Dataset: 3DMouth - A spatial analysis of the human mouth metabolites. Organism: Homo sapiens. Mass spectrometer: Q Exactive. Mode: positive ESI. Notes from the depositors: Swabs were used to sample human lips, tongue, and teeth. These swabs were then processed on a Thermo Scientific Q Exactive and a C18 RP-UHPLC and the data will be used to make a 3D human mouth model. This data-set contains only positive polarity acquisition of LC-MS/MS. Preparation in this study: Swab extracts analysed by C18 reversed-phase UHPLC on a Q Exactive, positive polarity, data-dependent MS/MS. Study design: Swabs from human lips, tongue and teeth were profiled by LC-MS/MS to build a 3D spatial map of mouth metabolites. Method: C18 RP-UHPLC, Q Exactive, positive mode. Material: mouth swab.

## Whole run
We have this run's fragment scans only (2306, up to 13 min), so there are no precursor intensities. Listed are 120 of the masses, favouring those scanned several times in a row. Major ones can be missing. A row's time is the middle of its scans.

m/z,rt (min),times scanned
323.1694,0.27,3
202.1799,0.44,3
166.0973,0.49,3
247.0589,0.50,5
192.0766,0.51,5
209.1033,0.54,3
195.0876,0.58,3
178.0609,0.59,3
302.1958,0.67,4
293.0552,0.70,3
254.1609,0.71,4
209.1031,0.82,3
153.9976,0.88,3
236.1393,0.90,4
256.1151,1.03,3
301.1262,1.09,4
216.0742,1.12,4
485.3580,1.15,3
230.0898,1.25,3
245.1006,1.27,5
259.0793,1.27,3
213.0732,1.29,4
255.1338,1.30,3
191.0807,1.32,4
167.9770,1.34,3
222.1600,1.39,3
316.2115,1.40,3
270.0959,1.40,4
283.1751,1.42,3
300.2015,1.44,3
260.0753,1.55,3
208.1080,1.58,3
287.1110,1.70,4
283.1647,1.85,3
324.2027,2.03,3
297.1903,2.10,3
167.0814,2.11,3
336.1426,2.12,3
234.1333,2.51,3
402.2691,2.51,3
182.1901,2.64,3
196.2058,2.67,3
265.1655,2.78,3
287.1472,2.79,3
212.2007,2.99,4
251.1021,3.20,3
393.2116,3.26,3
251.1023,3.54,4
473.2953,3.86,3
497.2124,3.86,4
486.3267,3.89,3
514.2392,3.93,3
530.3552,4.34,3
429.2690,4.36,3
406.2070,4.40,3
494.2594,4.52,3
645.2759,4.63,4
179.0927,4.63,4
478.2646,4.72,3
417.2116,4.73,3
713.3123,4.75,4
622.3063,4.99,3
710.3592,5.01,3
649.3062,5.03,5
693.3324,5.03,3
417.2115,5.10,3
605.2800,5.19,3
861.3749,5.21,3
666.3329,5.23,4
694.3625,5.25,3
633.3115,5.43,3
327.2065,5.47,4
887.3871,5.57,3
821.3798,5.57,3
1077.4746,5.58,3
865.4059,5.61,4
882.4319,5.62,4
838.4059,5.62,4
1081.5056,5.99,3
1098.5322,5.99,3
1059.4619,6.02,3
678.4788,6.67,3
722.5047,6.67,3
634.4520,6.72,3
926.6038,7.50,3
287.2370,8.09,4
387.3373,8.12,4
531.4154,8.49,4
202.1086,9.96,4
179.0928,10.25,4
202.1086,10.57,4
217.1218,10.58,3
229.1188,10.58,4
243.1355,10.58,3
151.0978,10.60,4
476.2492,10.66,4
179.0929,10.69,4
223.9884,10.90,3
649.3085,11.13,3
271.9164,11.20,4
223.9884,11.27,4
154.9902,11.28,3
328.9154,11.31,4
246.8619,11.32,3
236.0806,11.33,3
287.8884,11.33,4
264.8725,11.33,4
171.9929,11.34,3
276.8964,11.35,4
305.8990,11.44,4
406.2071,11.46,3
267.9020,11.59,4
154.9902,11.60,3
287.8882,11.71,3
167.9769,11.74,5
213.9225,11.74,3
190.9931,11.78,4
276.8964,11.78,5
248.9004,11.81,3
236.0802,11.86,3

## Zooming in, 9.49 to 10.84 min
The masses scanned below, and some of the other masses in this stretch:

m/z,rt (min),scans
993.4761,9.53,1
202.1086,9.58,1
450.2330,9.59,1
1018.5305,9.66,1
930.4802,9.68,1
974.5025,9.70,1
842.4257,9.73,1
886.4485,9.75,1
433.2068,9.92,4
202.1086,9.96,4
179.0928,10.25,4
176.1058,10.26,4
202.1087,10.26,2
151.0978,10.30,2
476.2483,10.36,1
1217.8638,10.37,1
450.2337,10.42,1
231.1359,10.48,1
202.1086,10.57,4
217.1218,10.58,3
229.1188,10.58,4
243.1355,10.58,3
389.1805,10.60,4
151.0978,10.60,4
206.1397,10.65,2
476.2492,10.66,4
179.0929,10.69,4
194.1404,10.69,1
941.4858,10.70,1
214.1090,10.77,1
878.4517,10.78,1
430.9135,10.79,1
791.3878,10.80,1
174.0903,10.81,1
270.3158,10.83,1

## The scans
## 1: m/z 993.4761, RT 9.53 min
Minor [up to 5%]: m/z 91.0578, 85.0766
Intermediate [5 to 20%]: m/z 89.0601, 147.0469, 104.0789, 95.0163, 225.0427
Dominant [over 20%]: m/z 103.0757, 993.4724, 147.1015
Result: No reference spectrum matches. No formula scored well. Small ions: 103.0757 C5H11O2+, 89.0601 C4H9O2+.

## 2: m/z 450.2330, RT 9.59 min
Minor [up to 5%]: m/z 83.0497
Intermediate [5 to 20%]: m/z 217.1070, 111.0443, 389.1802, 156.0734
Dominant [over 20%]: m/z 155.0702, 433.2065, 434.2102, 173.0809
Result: [M+NH4]+ of C20H32O10, probably 1,4,7,14,17,20-hexaoxacyclohexacosane-8,13,21,26-tetrone, O=C1CCCCC(=O)OCCOCCOC(=O)CCCCC(=O)OCCOCCO1.
Peak assignments: m/z 433.2065 C20H33O10+ (loss of NH3); m/z 389.1802 C18H29O9+ (loss of C2H7NO); m/z 217.1070 C10H17O5+; m/z 173.0809 C8H13O4+; m/z 111.0443 C6H7O2+; m/z 83.0497 C5H7O+
Ranked candidates for C20H32O10 [M+NH4]+: 0.74 1,4,7,14,17,20-hexaoxacyclohexacosane-8,13,21,26-tetrone, O=C1CCCCC(=O)OCCOCCOC(=O)CCCCC(=O)OCCOCCO1; 0.26 other

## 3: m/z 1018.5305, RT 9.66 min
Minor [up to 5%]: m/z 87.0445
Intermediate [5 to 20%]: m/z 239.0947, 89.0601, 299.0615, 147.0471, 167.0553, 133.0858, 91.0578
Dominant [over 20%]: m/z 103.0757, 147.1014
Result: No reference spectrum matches. No formula scored well. Small ions: 103.0757 C5H11O2+, 89.0601 C4H9O2+.

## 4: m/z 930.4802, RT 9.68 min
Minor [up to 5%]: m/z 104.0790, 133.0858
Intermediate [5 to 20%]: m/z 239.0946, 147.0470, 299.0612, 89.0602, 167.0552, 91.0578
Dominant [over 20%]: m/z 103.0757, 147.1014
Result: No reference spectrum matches. No formula scored well. Small ions: 103.0757 C5H11O2+, 89.0602 C4H9O2+.

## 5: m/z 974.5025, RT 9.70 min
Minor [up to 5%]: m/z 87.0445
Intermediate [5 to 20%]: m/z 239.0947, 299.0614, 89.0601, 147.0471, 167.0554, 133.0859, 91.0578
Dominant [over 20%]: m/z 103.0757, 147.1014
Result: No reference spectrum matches. No formula scored well. Small ions: 103.0757 C5H11O2+, 89.0601 C4H9O2+.

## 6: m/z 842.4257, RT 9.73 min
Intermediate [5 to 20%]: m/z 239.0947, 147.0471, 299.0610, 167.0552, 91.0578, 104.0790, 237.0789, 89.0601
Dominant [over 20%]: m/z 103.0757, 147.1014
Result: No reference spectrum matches. No formula scored well. Small ions: 103.0757 C5H11O2+, 89.0601 C4H9O2+.

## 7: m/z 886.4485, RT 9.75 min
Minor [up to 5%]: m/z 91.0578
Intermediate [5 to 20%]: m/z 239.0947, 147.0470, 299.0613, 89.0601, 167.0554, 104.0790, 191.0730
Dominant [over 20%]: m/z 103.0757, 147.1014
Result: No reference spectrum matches. No formula scored well. Small ions: 103.0757 C5H11O2+, 89.0601 C4H9O2+.

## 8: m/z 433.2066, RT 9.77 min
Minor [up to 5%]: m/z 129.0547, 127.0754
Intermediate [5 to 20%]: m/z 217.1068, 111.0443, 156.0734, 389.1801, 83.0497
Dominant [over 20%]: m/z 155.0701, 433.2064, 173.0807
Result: Tentatively 1,4,7,14,17,20-hexaoxacyclohexacosane-8,13,21,26-tetrone, O=C1CCCCC(=O)OCCOCCOC(=O)CCCCC(=O)OCCOCCO1 (C20H32O10, [M+H]+).
Peak assignments: m/z 433.2064 precursor; m/z 389.1801 C18H29O9+ (loss of C2H4O); m/z 217.1068 C10H17O5+; m/z 173.0807 C8H13O4+; m/z 129.0547 C6H9O3+; m/z 127.0754 C7H11O2+; m/z 111.0443 C6H7O2+; m/z 83.0497 C5H7O+
Ranked candidates for C20H32O10 [M+H]+: 0.67 1,4,7,14,17,20-hexaoxacyclohexacosane-8,13,21,26-tetrone, O=C1CCCCC(=O)OCCOCCOC(=O)CCCCC(=O)OCCOCCO1; 0.33 other

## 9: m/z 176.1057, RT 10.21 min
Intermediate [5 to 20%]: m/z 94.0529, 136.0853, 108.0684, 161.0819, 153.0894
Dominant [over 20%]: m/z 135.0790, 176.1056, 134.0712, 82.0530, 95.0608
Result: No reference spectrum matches. No formula scored well. Small ions: 134.0712 C7H8N3+.

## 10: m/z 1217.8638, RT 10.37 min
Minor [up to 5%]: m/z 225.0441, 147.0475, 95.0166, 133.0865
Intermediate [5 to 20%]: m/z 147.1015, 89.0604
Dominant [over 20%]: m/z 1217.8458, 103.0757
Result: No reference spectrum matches. No formula scored well. Small ions: 103.0757 C5H11O2+, 89.0604 C4H9O2+.

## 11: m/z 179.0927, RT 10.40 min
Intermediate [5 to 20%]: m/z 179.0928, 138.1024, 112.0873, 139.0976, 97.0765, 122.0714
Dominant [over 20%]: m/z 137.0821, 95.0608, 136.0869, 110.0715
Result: Likely formula C8H10N4O ([M+H]+, ion C8H11N4O+).
Peak assignments: m/z 179.0928 precursor; m/z 137.0821 C6H9N4+ (loss of C2H2O); m/z 136.0869 C7H10N3+ (loss of HNCO); m/z 122.0714 C6H8N3+ (loss of C2H3NO); m/z 112.0873 C5H10N3+ (loss of C3HNO); m/z 110.0715 C5H8N3+ (loss of C3H3NO); m/z 97.0765 C5H9N2+ (loss of C3H2N2O); m/z 95.0608 C5H7N2+ (loss of C3H4N2O)

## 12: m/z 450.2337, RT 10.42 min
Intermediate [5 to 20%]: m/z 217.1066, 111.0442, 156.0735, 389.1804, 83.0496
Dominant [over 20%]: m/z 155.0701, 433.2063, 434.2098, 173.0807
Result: [M+NH4]+ of C20H32O10, probably 1,4,7,14,17,20-hexaoxacyclohexacosane-8,13,21,26-tetrone, O=C1CCCCC(=O)OCCOCCOC(=O)CCCCC(=O)OCCOCCO1.
Peak assignments: m/z 433.2063 C20H33O10+ (loss of NH3); m/z 389.1804 C18H29O9+ (loss of C2H7NO); m/z 217.1066 C10H17O5+; m/z 173.0807 C8H13O4+; m/z 111.0442 C6H7O2+; m/z 83.0496 C5H7O+
Ranked candidates for C20H32O10 [M+NH4]+: 0.74 1,4,7,14,17,20-hexaoxacyclohexacosane-8,13,21,26-tetrone, O=C1CCCCC(=O)OCCOCCOC(=O)CCCCC(=O)OCCOCCO1; 0.26 other

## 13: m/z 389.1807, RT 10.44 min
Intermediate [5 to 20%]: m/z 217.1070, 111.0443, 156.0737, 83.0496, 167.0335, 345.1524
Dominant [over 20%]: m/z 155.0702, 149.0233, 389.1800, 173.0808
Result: Tentatively 1,4,7,14,17-pentaoxacyclotricosane-8,13,18,23-tetrone, O=C1CCCCC(=O)OCCOC(=O)CCCCC(=O)OCCOCCO1 (C18H28O9, [M+H]+).
Peak assignments: m/z 389.1800 precursor; m/z 217.1070 C10H17O5+; m/z 173.0808 C8H13O4+; m/z 167.0335 C8H7O4+; m/z 149.0233 C8H5O3+; m/z 111.0443 C6H7O2+; m/z 83.0496 C5H7O+
Ranked candidates for C18H28O9 [M+H]+: 0.65 1,4,7,14,17-pentaoxacyclotricosane-8,13,18,23-tetrone, O=C1CCCCC(=O)OCCOC(=O)CCCCC(=O)OCCOCCO1; 0.35 other

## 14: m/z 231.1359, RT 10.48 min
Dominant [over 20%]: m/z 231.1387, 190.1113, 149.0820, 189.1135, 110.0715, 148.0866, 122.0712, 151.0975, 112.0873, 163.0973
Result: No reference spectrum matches. No formula scored well. Small ions: 148.0866 C8H10N3+, 122.0712 C6H8N3+, 110.0715 C5H8N3+. Often a marker: 110.0715 (histidine immonium); isomers are possible.

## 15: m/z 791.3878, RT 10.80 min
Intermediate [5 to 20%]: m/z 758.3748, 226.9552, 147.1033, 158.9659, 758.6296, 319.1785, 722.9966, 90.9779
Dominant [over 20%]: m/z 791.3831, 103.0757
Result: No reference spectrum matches. No formula scored well. Small ions: 103.0757 C5H11O2+.

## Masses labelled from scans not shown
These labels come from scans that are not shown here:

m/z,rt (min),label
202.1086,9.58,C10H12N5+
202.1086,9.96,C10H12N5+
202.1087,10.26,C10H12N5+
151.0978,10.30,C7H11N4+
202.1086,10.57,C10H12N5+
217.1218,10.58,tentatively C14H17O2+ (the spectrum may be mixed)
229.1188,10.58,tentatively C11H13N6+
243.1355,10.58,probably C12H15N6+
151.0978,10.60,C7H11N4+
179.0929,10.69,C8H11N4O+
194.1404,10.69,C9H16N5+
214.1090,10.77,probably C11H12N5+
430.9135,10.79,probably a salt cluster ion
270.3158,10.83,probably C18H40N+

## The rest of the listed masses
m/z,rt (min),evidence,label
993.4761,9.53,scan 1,unknown
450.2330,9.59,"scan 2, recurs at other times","likely 1,4,7,14,17,20-hexaoxacyclohexacosane-8,13,21,26-tetrone, C20H32O10 [M+NH4]+, usually a lab contaminant (perhaps background, or a peak's tail)"
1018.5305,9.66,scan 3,unknown
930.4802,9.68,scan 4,unknown
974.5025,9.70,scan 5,unknown
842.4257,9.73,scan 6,unknown
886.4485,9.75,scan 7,unknown
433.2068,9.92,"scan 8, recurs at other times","tentatively 1,4,7,14,17,20-hexaoxacyclohexacosane-8,13,21,26-tetrone, C20H32O10 [M+H]+, usually a lab contaminant (perhaps background, or a peak's tail)"
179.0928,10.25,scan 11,probably C8H10N4O [M+H]+
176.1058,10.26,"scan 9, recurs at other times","unknown (perhaps background, or a peak's tail)"
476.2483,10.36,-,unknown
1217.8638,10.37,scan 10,unknown
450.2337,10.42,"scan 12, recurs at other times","likely 1,4,7,14,17,20-hexaoxacyclohexacosane-8,13,21,26-tetrone, C20H32O10 [M+NH4]+, usually a lab contaminant (perhaps background, or a peak's tail)"
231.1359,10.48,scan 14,unknown
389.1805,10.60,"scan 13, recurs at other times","tentatively 1,4,7,14,17-pentaoxacyclotricosane-8,13,18,23-tetrone, C18H28O9 [M+H]+, usually a lab contaminant (perhaps background, or a peak's tail)"
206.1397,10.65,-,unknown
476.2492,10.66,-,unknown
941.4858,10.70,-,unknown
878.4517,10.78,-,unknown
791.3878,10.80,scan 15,unknown
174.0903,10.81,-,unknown